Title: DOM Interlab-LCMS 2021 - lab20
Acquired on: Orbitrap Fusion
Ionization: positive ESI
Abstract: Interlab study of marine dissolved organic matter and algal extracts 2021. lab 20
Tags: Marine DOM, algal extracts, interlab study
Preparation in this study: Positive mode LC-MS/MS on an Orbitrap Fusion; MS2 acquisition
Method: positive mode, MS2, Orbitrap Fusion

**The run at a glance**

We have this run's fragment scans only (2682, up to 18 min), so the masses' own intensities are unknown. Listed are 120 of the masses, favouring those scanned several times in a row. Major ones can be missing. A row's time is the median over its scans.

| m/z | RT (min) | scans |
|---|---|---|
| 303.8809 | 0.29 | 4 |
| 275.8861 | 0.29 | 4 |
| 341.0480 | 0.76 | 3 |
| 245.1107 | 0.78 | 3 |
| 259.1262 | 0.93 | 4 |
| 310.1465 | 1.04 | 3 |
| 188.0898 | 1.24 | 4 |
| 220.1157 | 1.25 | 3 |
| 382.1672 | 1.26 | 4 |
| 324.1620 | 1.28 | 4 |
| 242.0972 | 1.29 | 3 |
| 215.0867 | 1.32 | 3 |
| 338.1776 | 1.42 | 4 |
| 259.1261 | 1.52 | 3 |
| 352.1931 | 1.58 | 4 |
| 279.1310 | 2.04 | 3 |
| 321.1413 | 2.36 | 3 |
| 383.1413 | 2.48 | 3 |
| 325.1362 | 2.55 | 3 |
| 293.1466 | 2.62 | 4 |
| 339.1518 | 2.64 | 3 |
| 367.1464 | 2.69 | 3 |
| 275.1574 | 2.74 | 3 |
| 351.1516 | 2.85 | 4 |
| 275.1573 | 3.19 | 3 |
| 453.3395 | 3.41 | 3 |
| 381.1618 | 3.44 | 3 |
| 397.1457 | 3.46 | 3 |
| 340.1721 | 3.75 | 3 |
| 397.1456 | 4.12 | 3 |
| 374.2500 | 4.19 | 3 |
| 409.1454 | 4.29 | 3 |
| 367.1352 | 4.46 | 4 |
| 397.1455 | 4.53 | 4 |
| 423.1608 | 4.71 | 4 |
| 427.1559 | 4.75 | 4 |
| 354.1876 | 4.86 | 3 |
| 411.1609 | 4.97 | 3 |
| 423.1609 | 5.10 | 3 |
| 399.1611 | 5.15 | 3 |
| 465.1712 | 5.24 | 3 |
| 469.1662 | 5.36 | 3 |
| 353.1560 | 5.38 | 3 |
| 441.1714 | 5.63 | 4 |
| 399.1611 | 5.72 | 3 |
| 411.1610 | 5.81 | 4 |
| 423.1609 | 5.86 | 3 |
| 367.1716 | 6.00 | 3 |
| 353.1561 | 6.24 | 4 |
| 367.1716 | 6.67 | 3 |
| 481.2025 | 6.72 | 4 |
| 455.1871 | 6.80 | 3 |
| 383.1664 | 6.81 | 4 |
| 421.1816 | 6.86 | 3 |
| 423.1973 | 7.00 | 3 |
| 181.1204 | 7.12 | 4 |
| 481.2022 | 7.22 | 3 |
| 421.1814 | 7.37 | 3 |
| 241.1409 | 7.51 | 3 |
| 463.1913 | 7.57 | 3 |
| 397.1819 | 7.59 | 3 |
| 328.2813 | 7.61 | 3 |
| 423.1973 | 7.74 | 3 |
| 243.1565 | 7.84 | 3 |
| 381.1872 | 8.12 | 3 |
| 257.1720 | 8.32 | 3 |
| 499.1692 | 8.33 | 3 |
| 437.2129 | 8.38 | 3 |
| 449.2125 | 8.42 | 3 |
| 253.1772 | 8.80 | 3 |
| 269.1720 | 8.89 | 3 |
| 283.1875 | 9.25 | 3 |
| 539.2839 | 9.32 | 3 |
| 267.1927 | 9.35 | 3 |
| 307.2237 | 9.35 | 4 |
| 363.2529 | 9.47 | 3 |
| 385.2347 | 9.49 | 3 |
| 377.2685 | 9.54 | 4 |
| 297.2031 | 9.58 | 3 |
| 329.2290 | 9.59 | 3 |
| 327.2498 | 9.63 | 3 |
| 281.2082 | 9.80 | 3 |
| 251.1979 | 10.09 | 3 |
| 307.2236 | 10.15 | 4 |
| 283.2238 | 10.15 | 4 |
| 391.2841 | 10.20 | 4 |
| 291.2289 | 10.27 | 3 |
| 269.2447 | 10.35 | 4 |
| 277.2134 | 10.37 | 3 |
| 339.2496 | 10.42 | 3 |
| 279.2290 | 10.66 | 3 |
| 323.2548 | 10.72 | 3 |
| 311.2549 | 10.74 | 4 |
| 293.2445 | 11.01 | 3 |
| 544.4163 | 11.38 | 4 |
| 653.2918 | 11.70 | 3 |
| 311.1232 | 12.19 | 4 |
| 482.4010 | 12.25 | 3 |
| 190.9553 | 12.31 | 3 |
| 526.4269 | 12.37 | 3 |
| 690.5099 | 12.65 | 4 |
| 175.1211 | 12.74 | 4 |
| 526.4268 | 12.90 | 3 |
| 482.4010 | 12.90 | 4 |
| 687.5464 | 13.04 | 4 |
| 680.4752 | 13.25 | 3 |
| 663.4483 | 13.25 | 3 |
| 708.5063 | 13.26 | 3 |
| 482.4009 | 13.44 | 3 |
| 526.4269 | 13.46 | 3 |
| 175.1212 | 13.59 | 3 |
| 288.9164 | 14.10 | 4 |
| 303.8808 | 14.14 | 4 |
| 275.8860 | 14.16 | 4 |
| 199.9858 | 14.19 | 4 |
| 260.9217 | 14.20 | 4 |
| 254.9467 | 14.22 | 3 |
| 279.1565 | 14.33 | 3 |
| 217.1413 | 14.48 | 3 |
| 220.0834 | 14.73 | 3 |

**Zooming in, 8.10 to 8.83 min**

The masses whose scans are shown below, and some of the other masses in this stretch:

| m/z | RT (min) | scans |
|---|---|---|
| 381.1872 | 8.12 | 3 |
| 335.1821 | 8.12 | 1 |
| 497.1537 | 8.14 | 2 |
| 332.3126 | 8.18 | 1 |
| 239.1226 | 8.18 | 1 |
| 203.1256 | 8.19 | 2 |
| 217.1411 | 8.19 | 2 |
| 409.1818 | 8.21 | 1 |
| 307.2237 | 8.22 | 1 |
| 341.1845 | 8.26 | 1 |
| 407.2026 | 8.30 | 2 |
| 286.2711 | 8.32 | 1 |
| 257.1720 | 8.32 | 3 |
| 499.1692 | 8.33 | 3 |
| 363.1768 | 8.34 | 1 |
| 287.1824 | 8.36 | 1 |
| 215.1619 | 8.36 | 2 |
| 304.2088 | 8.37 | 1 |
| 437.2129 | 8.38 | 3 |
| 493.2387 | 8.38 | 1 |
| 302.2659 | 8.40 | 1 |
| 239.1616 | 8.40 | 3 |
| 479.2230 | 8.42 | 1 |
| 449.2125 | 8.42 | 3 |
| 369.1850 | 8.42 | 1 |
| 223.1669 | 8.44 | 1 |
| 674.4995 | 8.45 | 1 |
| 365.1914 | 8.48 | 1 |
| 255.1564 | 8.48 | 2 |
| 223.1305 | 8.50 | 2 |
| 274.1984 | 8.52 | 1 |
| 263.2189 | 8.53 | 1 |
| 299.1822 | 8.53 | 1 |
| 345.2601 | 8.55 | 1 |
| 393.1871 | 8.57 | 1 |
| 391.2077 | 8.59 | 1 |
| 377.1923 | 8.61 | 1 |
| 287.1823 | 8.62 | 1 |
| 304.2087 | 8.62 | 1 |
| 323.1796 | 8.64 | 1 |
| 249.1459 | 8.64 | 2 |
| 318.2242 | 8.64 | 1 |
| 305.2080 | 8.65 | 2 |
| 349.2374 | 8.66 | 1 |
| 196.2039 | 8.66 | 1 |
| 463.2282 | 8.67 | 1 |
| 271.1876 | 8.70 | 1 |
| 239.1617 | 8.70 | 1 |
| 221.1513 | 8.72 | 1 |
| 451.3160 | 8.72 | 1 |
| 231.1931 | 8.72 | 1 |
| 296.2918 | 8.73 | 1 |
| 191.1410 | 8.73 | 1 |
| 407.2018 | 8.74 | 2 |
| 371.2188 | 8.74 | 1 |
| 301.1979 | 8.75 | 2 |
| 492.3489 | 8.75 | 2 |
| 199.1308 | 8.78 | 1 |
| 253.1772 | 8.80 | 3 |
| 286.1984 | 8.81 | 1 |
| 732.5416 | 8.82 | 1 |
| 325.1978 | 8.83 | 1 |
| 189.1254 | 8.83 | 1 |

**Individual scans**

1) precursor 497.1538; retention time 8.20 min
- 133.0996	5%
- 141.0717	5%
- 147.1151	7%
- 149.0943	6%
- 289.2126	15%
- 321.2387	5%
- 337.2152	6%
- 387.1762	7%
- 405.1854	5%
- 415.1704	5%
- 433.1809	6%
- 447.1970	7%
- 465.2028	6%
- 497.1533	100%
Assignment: Fragments with one fitting formula: 149.0943 C10H13O+, 147.1151 C11H15+, 133.0996 C10H13+.

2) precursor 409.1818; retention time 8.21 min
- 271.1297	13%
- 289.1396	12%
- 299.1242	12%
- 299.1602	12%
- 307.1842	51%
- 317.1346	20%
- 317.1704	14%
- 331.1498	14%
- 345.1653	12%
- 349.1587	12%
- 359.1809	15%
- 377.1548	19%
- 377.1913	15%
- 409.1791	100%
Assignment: C21H29O8+; most likely C21H28O8 as [M+H]+. No structure assigned.
Fragment ions:
m/z 271.1297 C17H19O3+
m/z 289.1396 C17H21O4+
m/z 299.1242 C18H19O4+
m/z 299.1602 C19H23O3+
m/z 317.1346 C18H21O5+ (C3H8O3 lost)
m/z 317.1704 C19H25O4+ (C2H4O4 lost)
m/z 331.1498 C19H23O5+ (C2H6O3 lost)
m/z 345.1653 C20H25O5+ (CH2O2 + H2O lost)
m/z 377.1548 C20H25O7+ (CH4O lost)
m/z 409.1791 C21H29O8+ (precursor)

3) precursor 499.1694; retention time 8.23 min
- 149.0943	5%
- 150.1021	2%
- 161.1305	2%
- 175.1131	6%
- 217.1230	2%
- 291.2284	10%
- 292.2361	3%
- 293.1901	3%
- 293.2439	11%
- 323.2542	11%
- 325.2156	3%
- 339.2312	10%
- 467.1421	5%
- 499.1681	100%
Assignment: Neutral losses: CH4O to 467.1421. Fragments with one fitting formula: 161.1305 C12H17+, 149.0943 C10H13O+.

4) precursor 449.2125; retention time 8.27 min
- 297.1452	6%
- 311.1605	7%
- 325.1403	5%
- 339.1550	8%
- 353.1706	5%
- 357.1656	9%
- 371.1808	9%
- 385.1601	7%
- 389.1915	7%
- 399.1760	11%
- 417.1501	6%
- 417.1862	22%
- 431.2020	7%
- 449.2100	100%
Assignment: C24H33O8+; most likely C24H32O8 as [M+H]+. No structure assigned.
Fragment ions:
m/z 297.1452 C19H21O3+
m/z 311.1605 C20H23O3+
m/z 339.1550 C21H23O4+
m/z 353.1706 C22H25O4+
m/z 357.1656 C21H25O5+ (C3H8O3 lost)
m/z 371.1808 C22H27O5+ (C2H6O3 lost)
m/z 385.1601 C22H25O6+
m/z 389.1915 C22H29O6+ (C2H4O2 lost)
m/z 399.1760 C23H27O6+
m/z 417.1862 C23H29O7+ (CH4O lost)
m/z 431.2020 C24H31O7+ (H2O lost)
m/z 449.2100 C24H33O8+ (precursor)

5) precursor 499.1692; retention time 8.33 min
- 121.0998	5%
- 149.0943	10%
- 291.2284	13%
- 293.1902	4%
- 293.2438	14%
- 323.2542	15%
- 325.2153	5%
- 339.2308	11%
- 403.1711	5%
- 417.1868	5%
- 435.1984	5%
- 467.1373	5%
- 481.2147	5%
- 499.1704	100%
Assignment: Fragments with one fitting formula: 149.0943 C10H13O+, 121.0998 C9H13+.

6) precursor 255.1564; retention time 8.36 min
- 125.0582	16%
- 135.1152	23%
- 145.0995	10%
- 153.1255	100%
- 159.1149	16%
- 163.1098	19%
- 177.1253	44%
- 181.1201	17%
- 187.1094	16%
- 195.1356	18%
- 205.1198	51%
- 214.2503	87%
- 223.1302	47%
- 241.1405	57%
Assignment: C14H23O4+; most likely C14H22O4 as [M+H]+. No structure assigned.
Fragment ions:
m/z 125.0582 C7H9O2+
m/z 135.1152 C10H15+
m/z 145.0995 C11H13+
m/z 153.1255 C10H17O+
m/z 159.1149 C12H15+
m/z 163.1098 C11H15O+ (C3H8O3 lost)
m/z 177.1253 C12H17O+ (C2H6O3 lost)
m/z 181.1201 C11H17O2+ (C3H6O2 lost)
m/z 187.1094 C13H15O+
m/z 195.1356 C12H19O2+ (C2H4O2 lost)
m/z 205.1198 C13H17O2+
m/z 223.1302 C13H19O3+ (CH4O lost)
m/z 241.1405 C13H21O4+ (CH2 lost)

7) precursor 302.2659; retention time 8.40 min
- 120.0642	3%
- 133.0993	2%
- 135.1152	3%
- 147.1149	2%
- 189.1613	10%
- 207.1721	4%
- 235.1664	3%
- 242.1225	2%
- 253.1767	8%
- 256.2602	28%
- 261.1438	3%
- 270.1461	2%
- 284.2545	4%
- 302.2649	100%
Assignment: [M+H]+ of C17H35NO3; probably CCCCCCCCCCCCCNC(C(=O)O)C(C)O or a near isomer. Likely class: Carboxylic acids and derivatives.
Ranked candidates for C17H35NO3 [M+H]+:
CCCCCCCCCCCCCNC(C(=O)O)C(C)O: 35%
not listed: 65%
Fragment ions:
m/z 120.0642 C4H10NO3+
m/z 133.0993 C10H13+
m/z 135.1152 C10H15+
m/z 147.1149 C11H15+
m/z 189.1613 C14H21+
m/z 207.1721 C14H23O+
m/z 256.2602 C16H34NO+ (CH2O2 lost)
m/z 284.2545 C17H34NO2+ (H2O lost)
m/z 302.2649 C17H36NO3+ (precursor)

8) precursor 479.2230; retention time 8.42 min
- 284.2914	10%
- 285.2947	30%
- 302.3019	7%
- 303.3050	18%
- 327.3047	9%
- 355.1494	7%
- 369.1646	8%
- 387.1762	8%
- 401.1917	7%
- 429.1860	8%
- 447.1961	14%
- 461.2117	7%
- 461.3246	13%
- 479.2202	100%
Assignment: Best ion formula, uncertain: C25H35O9+.

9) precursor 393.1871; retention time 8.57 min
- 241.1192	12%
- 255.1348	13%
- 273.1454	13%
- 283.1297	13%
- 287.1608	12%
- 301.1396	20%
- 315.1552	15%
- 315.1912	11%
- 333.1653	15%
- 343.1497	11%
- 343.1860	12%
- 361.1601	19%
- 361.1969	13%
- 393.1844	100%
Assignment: C21H29O7+; most likely C21H28O7 as [M+H]+. No structure assigned.
Fragment ions:
m/z 241.1192 C16H17O2+
m/z 255.1348 C17H19O2+
m/z 273.1454 C17H21O3+
m/z 283.1297 C18H19O3+
m/z 287.1608 C18H23O3+
m/z 301.1396 C18H21O4+ (C3H8O3 lost)
m/z 315.1552 C19H23O4+ (C2H6O3 lost)
m/z 315.1912 C20H27O3+ (CH2O4 lost)
m/z 333.1653 C19H25O5+ (C2H4O2 lost)
m/z 343.1497 C20H23O5+
m/z 361.1601 C20H25O6+ (CH4O lost)
m/z 393.1844 C21H29O7+ (precursor)

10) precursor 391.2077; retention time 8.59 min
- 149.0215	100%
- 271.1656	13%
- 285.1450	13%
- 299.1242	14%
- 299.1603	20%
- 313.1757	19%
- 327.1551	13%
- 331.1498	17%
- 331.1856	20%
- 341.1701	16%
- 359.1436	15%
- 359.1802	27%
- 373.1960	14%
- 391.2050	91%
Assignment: The ion is C22H31O6+.
Fragment ions:
m/z 149.0215 C8H5O3+
m/z 271.1656 C18H23O2+
m/z 285.1450 C18H21O3+
m/z 299.1603 C19H23O3+ (C3H8O3 lost)
m/z 313.1757 C20H25O3+ (C2H6O3 lost)
m/z 327.1551 C20H23O4+
m/z 331.1498 C19H23O5+ (C3H8O lost)
m/z 331.1856 C20H27O4+ (C2H4O2 lost)
m/z 341.1701 C21H25O4+
m/z 359.1802 C21H27O5+ (CH4O lost)
m/z 373.1960 C22H29O5+ (H2O lost)
m/z 391.2050 C22H31O6+ (precursor)

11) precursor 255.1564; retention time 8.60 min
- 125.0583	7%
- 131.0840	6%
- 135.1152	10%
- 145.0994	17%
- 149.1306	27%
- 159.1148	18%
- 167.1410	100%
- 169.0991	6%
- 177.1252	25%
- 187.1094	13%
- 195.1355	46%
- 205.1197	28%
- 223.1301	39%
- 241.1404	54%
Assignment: The ion is C14H23O4+. May be an in-source fragment.
Fragment ions:
m/z 125.0583 C7H9O2+
m/z 131.0840 C10H11+
m/z 135.1152 C10H15+
m/z 145.0994 C11H13+
m/z 149.1306 C11H17+
m/z 159.1148 C12H15+
m/z 167.1410 C11H19O+ (C3H4O3 lost)
m/z 169.0991 C13H13+
m/z 177.1252 C12H17O+ (C2H6O3 lost)
m/z 187.1094 C13H15O+
m/z 195.1355 C12H19O2+ (C2H4O2 lost)
m/z 205.1197 C13H17O2+
m/z 223.1301 C13H19O3+ (CH4O lost)
m/z 241.1404 C13H21O4+ (CH2 lost)

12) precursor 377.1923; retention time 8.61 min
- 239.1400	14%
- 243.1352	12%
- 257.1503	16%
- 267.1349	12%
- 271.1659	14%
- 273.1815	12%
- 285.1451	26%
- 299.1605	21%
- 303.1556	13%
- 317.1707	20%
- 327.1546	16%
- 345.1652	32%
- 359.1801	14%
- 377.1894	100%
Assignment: C21H29O6+; most likely C21H28O6 as [M+H]+. No structure assigned.
Fragment ions:
m/z 239.1400 C17H19O+
m/z 243.1352 C16H19O2+
m/z 257.1503 C17H21O2+
m/z 267.1349 C18H19O2+
m/z 271.1659 C18H23O2+
m/z 273.1815 C18H25O2+
m/z 285.1451 C18H21O3+ (C3H8O3 lost)
m/z 299.1605 C19H23O3+ (C2H6O3 lost)
m/z 303.1556 C18H23O4+ (C3H6O2 lost)
m/z 317.1707 C19H25O4+ (C2H4O2 lost)
m/z 327.1546 C20H23O4+
m/z 345.1652 C20H25O5+ (CH4O lost)
m/z 359.1801 C21H27O5+ (H2O lost)
m/z 377.1894 C21H29O6+ (precursor)

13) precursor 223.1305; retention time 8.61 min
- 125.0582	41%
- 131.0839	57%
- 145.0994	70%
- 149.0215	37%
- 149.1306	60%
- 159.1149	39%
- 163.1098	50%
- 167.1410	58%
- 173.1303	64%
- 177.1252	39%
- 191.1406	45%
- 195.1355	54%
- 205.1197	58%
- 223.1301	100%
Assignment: The ion is C13H19O3+. May be an in-source fragment.
Fragment ions:
m/z 125.0582 C7H9O2+ (C6H10O lost)
m/z 131.0839 C10H11+ (C3H8O3 lost)
m/z 145.0994 C11H13+ (C2H6O3 lost)
m/z 149.1306 C11H17+ (C2H2O3 lost)
m/z 159.1149 C12H15+ (CH2O2 + H2O lost)
m/z 163.1098 C11H15O+ (C2H4O2 lost)
m/z 167.1410 C11H19O+ (C2O2 lost)
m/z 177.1252 C12H17O+ (CH2O2 lost)
m/z 195.1355 C12H19O2+ (CO lost)
m/z 205.1197 C13H17O2+ (H2O lost)
m/z 223.1301 C13H19O3+ (precursor)

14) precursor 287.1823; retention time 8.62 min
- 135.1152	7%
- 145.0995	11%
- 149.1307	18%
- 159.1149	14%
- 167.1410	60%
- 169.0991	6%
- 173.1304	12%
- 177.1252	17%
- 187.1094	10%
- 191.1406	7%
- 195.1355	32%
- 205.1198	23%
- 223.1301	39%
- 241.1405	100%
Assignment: C15H27O5+; most likely C15H26O5 as [M+H]+. No structure assigned.
Fragment ions:
m/z 135.1152 C10H15+
m/z 145.0995 C11H13+
m/z 149.1307 C11H17+
m/z 159.1149 C12H15+
m/z 167.1410 C11H19O+
m/z 169.0991 C13H13+
m/z 173.1304 C13H17+
m/z 177.1252 C12H17O+
m/z 187.1094 C13H15O+
m/z 191.1406 C13H19O+
m/z 195.1355 C12H19O2+ (C3H8O3 lost)
m/z 205.1198 C13H17O2+
m/z 223.1301 C13H19O3+
m/z 241.1405 C13H21O4+ (C2H6O lost)

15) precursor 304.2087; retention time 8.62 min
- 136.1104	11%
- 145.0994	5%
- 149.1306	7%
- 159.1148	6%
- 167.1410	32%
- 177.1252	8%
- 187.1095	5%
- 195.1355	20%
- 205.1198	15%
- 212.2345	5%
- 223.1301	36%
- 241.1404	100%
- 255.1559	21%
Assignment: Elutes with scan 14, and the two masses fit one molecule, C15H26O5, as [M+H]+ there and [M+NH4]+ here. So this ion is probably C15H30NO5+.
Fragment ions:
m/z 145.0994 C11H13+
m/z 149.1306 C11H17+
m/z 159.1148 C12H15+
m/z 167.1410 C11H19O+
m/z 177.1252 C12H17O+
m/z 187.1095 C13H15O+
m/z 195.1355 C12H19O2+
m/z 205.1198 C13H17O2+
m/z 223.1301 C13H19O3+
m/z 241.1404 C13H21O4+
m/z 255.1559 C14H23O4+

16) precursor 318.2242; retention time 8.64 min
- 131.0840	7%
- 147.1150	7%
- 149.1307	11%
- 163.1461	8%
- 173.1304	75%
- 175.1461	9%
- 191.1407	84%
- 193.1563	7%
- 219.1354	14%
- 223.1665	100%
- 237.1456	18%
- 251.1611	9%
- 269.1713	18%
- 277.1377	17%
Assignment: The ion is C16H32NO5+.
Fragment ions:
m/z 131.0840 C10H11+
m/z 147.1150 C11H15+
m/z 149.1307 C11H17+
m/z 163.1461 C12H19+
m/z 173.1304 C13H17+
m/z 175.1461 C13H19+
m/z 191.1407 C13H19O+
m/z 193.1563 C13H21O+
m/z 219.1354 C14H19O2+
m/z 223.1665 C14H23O2+
m/z 237.1456 C14H21O3+
m/z 251.1611 C15H23O3+
m/z 269.1713 C15H25O4+

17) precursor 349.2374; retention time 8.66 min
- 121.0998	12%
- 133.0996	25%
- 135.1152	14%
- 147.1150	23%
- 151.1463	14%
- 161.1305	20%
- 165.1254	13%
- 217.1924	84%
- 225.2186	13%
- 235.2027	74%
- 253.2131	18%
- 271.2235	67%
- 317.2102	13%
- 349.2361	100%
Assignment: Level 4: C18H36O4S | [M+H]+.
Fragment ions:
m/z 121.0998 C9H13+
m/z 133.0996 C10H13+
m/z 135.1152 C10H15+
m/z 147.1150 C11H15+
m/z 151.1463 C11H19+
m/z 161.1305 C12H17+
m/z 165.1254 C11H17O+
m/z 217.1924 C16H25+
m/z 225.2186 C15H29O+
m/z 235.2027 C16H27O+
m/z 253.2131 C16H29O2+
m/z 271.2235 C16H31O3+ (C2H6OS lost)
m/z 317.2102 C17H33O3S+ (CH4O lost)
m/z 349.2361 C18H37O4S+ (precursor)

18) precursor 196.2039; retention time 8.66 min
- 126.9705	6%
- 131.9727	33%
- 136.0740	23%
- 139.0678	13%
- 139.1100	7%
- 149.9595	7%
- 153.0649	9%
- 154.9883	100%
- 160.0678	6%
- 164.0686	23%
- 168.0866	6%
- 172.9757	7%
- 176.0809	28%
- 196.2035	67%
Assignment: Unknown.

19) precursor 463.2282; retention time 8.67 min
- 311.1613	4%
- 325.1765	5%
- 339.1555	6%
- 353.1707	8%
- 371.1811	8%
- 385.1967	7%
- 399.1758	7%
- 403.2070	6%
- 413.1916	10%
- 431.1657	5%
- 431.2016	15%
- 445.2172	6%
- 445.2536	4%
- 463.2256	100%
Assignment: Best ion formula, uncertain: C25H35O8+.
Fragment ions:
m/z 311.1613 C20H23O3+
m/z 325.1765 C21H25O3+
m/z 353.1707 C22H25O4+
m/z 371.1811 C22H27O5+ (C3H8O3 lost)
m/z 385.1967 C23H29O5+ (C2H6O3 lost)
m/z 399.1758 C23H27O6+
m/z 403.2070 C23H31O6+ (C2H4O2 lost)
m/z 413.1916 C24H29O6+
m/z 431.2016 C24H31O7+ (CH4O lost)
m/z 445.2172 C25H33O7+ (H2O lost)
m/z 463.2256 C25H35O8+ (precursor)

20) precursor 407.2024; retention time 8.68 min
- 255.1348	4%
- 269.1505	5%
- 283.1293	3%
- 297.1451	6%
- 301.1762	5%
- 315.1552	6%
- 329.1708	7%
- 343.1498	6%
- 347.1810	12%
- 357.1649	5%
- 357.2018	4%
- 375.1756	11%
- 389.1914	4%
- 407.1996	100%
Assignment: C22H31O7+; most likely C22H30O7 as [M+H]+. No structure assigned.
Fragment ions:
m/z 255.1348 C17H19O2+
m/z 269.1505 C18H21O2+
m/z 297.1451 C19H21O3+
m/z 301.1762 C19H25O3+
m/z 315.1552 C19H23O4+ (C3H8O3 lost)
m/z 329.1708 C20H25O4+ (C2H6O3 lost)
m/z 343.1498 C20H23O5+
m/z 347.1810 C20H27O5+ (C2H4O2 lost)
m/z 357.1649 C21H25O5+
m/z 375.1756 C21H27O6+ (CH4O lost)
m/z 389.1914 C22H29O6+ (H2O lost)
m/z 407.1996 C22H31O7+ (precursor)

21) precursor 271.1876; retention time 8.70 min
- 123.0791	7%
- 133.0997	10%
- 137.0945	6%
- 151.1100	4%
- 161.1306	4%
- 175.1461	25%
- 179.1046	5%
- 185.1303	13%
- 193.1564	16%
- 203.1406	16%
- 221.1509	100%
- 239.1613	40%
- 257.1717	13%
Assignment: C15H27O4+; most likely C15H26O4 as [M+H]+. No structure assigned.
Fragment ions:
m/z 123.0791 C8H11O+
m/z 133.0997 C10H13+
m/z 137.0945 C9H13O+
m/z 151.1100 C10H15O+
m/z 161.1306 C12H17+
m/z 175.1461 C13H19+
m/z 185.1303 C14H17+
m/z 193.1564 C13H21O+ (C2H6O3 lost)
m/z 203.1406 C14H19O+
m/z 221.1509 C14H21O2+
m/z 239.1613 C14H23O3+ (CH4O lost)
m/z 257.1717 C14H25O4+ (CH2 lost)

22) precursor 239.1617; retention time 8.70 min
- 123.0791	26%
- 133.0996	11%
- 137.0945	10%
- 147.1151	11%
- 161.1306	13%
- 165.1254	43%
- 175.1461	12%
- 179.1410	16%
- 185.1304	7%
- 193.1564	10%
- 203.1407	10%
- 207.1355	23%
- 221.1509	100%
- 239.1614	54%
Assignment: The ion is C14H23O3+.
Fragment ions:
m/z 123.0791 C8H11O+
m/z 133.0996 C10H13+
m/z 137.0945 C9H13O+
m/z 147.1151 C11H15+ (C3H8O3 lost)
m/z 161.1306 C12H17+ (C2H6O3 lost)
m/z 165.1254 C11H17O+ (C3H6O2 lost)
m/z 175.1461 C13H19+ (CH2O2 + H2O lost)
m/z 179.1410 C12H19O+ (C2H4O2 lost)
m/z 185.1304 C14H17+ (3 H2O lost)
m/z 193.1564 C13H21O+ (CH2O2 lost)
m/z 203.1407 C14H19O+ (2 H2O lost)
m/z 207.1355 C13H19O2+ (CH4O lost)
m/z 221.1509 C14H21O2+ (H2O lost)
m/z 239.1614 C14H23O3+ (precursor)

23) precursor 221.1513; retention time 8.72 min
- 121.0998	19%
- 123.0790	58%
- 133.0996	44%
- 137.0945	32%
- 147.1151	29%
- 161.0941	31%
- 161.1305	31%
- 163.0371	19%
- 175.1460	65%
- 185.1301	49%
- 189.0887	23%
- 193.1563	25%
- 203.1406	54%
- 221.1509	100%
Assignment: The ion is C14H21O2+.
Fragment ions:
m/z 121.0998 C9H13+
m/z 123.0790 C8H11O+ (C6H10O lost)
m/z 133.0996 C10H13+ (C4H8O2 lost)
m/z 137.0945 C9H13O+ (C5H8O lost)
m/z 147.1151 C11H15+ (C3H6O2 lost)
m/z 161.0941 C11H13O+ (C3H8O lost)
m/z 161.1305 C12H17+ (C2H4O2 lost)
m/z 175.1460 C13H19+ (CH2O2 lost)
m/z 185.1301 C14H17+ (2 H2O lost)
m/z 193.1563 C13H21O+ (CO lost)
m/z 203.1406 C14H19O+ (H2O lost)
m/z 221.1509 C14H21O2+ (precursor)

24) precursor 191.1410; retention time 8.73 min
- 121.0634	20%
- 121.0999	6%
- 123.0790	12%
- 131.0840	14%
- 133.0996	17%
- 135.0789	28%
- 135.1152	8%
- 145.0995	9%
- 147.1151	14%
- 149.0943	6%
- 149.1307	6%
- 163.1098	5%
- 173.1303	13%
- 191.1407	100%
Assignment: The ion is C13H19O+.
Fragment ions:
m/z 121.0634 C8H9O+ (C5H10 lost)
m/z 121.0999 C9H13+ (C4H6O lost)
m/z 123.0790 C8H11O+ (C5H8 lost)
m/z 131.0840 C10H11+ (C3H8O lost)
m/z 133.0996 C10H13+ (C3H6O lost)
m/z 135.0789 C9H11O+ (C4H8 lost)
m/z 135.1152 C10H15+ (C3H4O lost)
m/z 145.0995 C11H13+ (C2H6O lost)
m/z 147.1151 C11H15+ (C2H4O lost)
m/z 149.0943 C10H13O+ (C3H6 lost)
m/z 149.1307 C11H17+ (C2H2O lost)
m/z 163.1098 C11H15O+ (C2H4 lost)
m/z 173.1303 C13H17+ (H2O lost)
m/z 191.1407 C13H19O+ (precursor)

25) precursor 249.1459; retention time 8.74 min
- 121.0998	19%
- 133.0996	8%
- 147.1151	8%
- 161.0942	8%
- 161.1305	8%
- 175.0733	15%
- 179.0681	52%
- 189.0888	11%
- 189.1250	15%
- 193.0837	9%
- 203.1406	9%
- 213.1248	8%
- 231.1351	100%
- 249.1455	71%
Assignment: C15H21O3+; most likely C15H20O3 as [M+H]+. No structure assigned.
Fragment ions:
m/z 121.0998 C9H13+
m/z 133.0996 C10H13+
m/z 147.1151 C11H15+
m/z 161.0942 C11H13O+ (C4H8O2 lost)
m/z 161.1305 C12H17+ (C3H4O3 lost)
m/z 175.0733 C11H11O2+ (C4H10O lost)
m/z 179.0681 C10H11O3+ (C5H10 lost)
m/z 189.0888 C12H13O2+ (C3H8O lost)
m/z 189.1250 C13H17O+ (C2H4O2 lost)
m/z 193.0837 C11H13O3+ (C4H8 lost)
m/z 203.1406 C14H19O+ (CH2O2 lost)
m/z 213.1248 C15H17O+ (2 H2O lost)
m/z 231.1351 C15H19O2+ (H2O lost)
m/z 249.1455 C15H21O3+ (precursor)

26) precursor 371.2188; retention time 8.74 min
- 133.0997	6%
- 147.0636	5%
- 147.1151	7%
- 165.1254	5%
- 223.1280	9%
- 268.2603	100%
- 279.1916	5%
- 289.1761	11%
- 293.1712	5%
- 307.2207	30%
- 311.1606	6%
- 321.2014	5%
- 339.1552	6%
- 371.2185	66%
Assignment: Fragments with one fitting formula: 147.1151 C11H15+, 133.0997 C10H13+.

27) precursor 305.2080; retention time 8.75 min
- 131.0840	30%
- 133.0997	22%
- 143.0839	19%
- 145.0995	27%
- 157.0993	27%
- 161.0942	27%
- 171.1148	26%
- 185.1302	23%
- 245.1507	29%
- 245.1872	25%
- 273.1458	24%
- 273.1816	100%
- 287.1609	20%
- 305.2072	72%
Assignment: The ion is C19H29O3+.
Fragment ions:
m/z 131.0840 C10H11+
m/z 133.0997 C10H13+
m/z 143.0839 C11H11+
m/z 145.0995 C11H13+
m/z 157.0993 C12H13+
m/z 161.0942 C11H13O+
m/z 171.1148 C13H15+
m/z 185.1302 C14H17+
m/z 245.1507 C16H21O2+ (C3H8O lost)
m/z 245.1872 C17H25O+ (C2H4O2 lost)
m/z 273.1816 C18H25O2+ (CH4O lost)
m/z 305.2072 C19H29O3+ (precursor)

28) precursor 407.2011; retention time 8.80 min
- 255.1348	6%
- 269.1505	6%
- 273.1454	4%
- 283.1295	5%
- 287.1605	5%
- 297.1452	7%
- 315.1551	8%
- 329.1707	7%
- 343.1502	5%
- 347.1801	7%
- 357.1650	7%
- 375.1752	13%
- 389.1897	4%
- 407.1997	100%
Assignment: C22H31O7+; most likely C22H30O7 as [M+H]+. No structure assigned.
Fragment ions:
m/z 255.1348 C17H19O2+
m/z 269.1505 C18H21O2+
m/z 273.1454 C17H21O3+
m/z 287.1605 C18H23O3+
m/z 297.1452 C19H21O3+
m/z 315.1551 C19H23O4+ (C3H8O3 lost)
m/z 329.1707 C20H25O4+ (C2H6O3 lost)
m/z 343.1502 C20H23O5+
m/z 347.1801 C20H27O5+ (C2H4O2 lost)
m/z 357.1650 C21H25O5+
m/z 375.1752 C21H27O6+ (CH4O lost)
m/z 407.1997 C22H31O7+ (precursor)

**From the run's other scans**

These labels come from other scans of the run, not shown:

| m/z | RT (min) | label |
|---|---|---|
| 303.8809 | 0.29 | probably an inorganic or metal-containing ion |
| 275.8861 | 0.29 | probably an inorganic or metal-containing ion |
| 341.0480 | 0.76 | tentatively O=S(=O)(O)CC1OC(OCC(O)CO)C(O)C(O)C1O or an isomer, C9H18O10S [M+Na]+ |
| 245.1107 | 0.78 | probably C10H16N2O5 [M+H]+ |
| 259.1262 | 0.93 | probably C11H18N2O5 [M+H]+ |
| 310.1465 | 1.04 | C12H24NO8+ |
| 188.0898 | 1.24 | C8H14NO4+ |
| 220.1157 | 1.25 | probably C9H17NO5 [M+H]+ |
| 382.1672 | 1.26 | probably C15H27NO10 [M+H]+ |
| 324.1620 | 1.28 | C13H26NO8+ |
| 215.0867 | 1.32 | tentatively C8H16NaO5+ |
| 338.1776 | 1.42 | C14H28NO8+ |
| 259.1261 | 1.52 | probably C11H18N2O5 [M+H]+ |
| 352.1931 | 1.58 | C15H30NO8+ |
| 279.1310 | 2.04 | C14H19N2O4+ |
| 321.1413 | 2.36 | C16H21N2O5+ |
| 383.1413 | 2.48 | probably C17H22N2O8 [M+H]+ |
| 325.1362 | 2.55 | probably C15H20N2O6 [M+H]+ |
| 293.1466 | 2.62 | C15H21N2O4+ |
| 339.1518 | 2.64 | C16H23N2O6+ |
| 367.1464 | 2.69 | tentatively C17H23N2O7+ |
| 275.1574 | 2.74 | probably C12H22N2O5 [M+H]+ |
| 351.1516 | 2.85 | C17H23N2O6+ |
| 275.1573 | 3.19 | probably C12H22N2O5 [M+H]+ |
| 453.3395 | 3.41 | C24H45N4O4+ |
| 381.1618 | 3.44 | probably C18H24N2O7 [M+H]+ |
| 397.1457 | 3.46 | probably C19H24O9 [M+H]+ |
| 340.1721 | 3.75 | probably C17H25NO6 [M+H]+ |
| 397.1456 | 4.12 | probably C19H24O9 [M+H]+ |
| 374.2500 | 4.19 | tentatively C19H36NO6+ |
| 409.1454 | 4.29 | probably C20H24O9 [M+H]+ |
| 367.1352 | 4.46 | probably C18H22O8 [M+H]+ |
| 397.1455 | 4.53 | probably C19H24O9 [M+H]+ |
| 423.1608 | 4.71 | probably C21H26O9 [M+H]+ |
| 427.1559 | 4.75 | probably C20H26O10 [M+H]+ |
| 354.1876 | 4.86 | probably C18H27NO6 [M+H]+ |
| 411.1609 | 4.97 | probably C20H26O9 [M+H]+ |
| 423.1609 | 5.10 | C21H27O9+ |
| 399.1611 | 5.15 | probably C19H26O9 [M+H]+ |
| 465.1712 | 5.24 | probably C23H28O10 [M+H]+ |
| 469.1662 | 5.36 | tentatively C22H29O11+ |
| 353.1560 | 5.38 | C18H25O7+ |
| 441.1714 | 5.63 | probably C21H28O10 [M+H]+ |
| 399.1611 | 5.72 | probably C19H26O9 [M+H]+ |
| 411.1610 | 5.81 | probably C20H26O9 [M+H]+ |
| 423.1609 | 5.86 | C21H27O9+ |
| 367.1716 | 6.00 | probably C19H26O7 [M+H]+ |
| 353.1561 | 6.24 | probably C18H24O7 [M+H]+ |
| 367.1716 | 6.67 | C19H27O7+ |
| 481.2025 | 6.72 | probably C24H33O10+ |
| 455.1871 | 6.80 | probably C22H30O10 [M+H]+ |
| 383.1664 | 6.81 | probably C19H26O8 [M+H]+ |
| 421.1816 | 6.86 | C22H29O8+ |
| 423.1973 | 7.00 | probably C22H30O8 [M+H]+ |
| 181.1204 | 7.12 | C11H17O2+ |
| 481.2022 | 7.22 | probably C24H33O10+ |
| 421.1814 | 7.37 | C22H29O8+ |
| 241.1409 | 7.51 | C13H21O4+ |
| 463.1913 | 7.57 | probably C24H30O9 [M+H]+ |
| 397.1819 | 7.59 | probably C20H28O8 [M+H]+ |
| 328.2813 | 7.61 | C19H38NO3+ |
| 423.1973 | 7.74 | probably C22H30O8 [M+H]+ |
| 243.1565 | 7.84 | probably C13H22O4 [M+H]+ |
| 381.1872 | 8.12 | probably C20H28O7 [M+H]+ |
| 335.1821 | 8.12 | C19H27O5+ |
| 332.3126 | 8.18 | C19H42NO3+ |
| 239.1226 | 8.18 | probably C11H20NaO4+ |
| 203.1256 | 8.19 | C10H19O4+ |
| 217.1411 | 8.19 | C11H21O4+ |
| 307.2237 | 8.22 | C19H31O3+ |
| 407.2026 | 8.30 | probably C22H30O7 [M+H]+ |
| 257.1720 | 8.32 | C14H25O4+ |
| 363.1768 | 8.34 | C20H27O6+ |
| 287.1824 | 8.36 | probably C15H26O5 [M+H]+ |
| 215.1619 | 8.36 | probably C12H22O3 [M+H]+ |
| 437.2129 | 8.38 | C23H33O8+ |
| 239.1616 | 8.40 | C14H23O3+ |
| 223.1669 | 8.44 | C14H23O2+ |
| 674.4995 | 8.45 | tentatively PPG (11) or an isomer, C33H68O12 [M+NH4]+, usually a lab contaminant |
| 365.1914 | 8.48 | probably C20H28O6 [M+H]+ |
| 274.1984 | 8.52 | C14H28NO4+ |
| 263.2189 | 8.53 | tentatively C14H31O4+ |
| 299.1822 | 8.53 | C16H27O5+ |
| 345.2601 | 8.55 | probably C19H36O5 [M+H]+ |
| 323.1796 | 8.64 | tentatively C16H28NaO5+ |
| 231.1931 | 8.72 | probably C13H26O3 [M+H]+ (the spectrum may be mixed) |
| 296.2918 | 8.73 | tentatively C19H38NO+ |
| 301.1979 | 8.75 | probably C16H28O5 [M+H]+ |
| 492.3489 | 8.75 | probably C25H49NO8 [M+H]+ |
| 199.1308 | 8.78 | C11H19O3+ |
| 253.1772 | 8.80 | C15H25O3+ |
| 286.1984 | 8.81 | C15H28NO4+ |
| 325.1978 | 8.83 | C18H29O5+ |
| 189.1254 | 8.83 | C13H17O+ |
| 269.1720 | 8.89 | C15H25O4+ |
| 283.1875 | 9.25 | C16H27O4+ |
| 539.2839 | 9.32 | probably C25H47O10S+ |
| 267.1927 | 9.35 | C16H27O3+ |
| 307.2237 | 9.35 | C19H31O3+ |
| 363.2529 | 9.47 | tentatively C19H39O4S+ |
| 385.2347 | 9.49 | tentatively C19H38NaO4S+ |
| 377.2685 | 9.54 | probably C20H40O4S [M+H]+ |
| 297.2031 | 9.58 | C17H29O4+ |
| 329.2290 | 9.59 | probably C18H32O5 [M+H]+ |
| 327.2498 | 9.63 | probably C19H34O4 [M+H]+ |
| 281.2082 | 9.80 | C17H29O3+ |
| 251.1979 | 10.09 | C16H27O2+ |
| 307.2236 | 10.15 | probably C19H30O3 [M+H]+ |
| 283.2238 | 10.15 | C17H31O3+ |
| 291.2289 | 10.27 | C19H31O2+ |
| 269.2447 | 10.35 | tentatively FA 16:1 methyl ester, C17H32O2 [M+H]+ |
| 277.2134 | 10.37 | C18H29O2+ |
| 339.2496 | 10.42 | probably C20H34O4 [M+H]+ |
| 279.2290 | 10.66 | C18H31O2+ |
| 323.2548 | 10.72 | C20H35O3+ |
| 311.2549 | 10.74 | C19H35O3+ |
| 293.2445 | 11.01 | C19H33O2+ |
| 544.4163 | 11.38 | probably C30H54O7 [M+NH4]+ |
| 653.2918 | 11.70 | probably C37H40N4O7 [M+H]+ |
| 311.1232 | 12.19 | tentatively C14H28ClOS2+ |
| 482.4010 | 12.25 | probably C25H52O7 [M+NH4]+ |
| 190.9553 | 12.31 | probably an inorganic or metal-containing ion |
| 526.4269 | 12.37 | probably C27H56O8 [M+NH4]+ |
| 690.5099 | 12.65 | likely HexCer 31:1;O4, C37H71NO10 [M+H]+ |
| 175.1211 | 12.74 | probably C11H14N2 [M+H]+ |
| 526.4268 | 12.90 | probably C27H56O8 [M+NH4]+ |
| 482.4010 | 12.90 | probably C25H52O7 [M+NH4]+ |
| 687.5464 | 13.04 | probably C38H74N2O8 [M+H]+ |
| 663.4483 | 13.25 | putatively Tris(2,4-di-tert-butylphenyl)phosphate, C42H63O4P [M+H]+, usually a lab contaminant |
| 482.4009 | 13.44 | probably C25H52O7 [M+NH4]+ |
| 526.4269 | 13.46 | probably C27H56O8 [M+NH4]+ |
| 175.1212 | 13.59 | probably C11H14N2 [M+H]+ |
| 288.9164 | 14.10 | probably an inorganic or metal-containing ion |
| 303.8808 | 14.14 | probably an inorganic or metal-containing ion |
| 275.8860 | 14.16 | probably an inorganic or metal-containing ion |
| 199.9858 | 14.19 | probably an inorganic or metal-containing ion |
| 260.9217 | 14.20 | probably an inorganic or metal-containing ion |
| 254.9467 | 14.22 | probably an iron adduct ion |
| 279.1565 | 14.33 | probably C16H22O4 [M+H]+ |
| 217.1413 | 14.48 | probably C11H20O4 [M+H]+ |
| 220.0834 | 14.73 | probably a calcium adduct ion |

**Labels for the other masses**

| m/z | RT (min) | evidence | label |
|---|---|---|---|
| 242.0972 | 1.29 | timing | probably [M+Na]+ of the molecule that gives 220.1157 (C9H17NO5) |
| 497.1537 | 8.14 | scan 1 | unlabelled |
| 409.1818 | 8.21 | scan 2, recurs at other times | probably C21H28O8 [M+H]+ (perhaps background, or a peak's tail) |
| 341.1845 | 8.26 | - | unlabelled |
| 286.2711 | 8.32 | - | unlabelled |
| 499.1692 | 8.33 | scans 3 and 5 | unlabelled |
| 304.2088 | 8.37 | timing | probably [M+NH4]+ of the molecule that gives 287.1824 (C15H26O5) |
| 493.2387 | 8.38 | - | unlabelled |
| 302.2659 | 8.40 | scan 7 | likely CCCCCCCCCCCCCNC(C(=O)O)C(C)O or an isomer, C17H35NO3 [M+H]+ |
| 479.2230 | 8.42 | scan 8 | tentatively C25H35O9+ |
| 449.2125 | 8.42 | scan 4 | probably C24H32O8 [M+H]+ |
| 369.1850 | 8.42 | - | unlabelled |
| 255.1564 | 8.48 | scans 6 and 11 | probably C14H22O4 [M+H]+ |
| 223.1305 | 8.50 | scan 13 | C13H19O3+ |
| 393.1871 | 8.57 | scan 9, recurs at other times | probably C21H28O7 [M+H]+ (perhaps background, or a peak's tail) |
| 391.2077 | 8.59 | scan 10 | C22H31O6+ |
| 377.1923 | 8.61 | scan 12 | probably C21H28O6 [M+H]+ |
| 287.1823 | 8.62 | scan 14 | probably C15H26O5 [M+H]+ |
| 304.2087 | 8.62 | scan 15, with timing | probably [M+NH4]+ of the molecule that gives 287.1823 (C15H26O5) |
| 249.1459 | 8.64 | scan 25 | probably C15H20O3 [M+H]+ |
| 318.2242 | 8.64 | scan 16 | C16H32NO5+ |
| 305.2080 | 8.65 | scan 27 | C19H29O3+ |
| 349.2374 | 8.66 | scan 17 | probably C18H36O4S [M+H]+ |
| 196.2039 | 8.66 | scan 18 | unlabelled |
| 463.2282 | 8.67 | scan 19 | tentatively C25H35O8+ |
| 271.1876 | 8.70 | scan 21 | probably C15H26O4 [M+H]+ |
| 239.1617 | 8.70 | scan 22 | C14H23O3+ |
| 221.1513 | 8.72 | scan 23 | C14H21O2+ |
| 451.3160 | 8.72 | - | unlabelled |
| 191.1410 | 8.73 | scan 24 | C13H19O+ |
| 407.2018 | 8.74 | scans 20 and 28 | probably C22H30O7 [M+H]+ |
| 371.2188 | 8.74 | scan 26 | unlabelled |
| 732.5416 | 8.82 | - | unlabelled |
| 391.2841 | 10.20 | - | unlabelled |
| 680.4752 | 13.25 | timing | probably [M+NH4]+ of the molecule that gives 663.4483 (putatively Tris(2,4-di-tert-butylphenyl)phosphate), usually a lab contaminant |
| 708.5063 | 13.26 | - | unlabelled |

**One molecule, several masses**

- At 1.25 min, 2 masses probably come from one molecule, C9H17NO5: 220.1157 [M+H]+ and 242.0972 [M+Na]+.
- At 8.36 min, 2 masses probably come from one molecule, C15H26O5: 287.1824 [M+H]+ and 304.2088 [M+NH4]+.
- At 8.62 min, 2 masses probably come from one molecule, C15H26O5: 287.1823 [M+H]+ and 304.2087 [M+NH4]+.
- At 13.25 min, 2 masses probably come from one molecule, putatively Tris(2,4-di-tert-butylphenyl)phosphate (C42H63O4P), usually a lab contaminant: 663.4483 [M+H]+ and 680.4752 [M+NH4]+.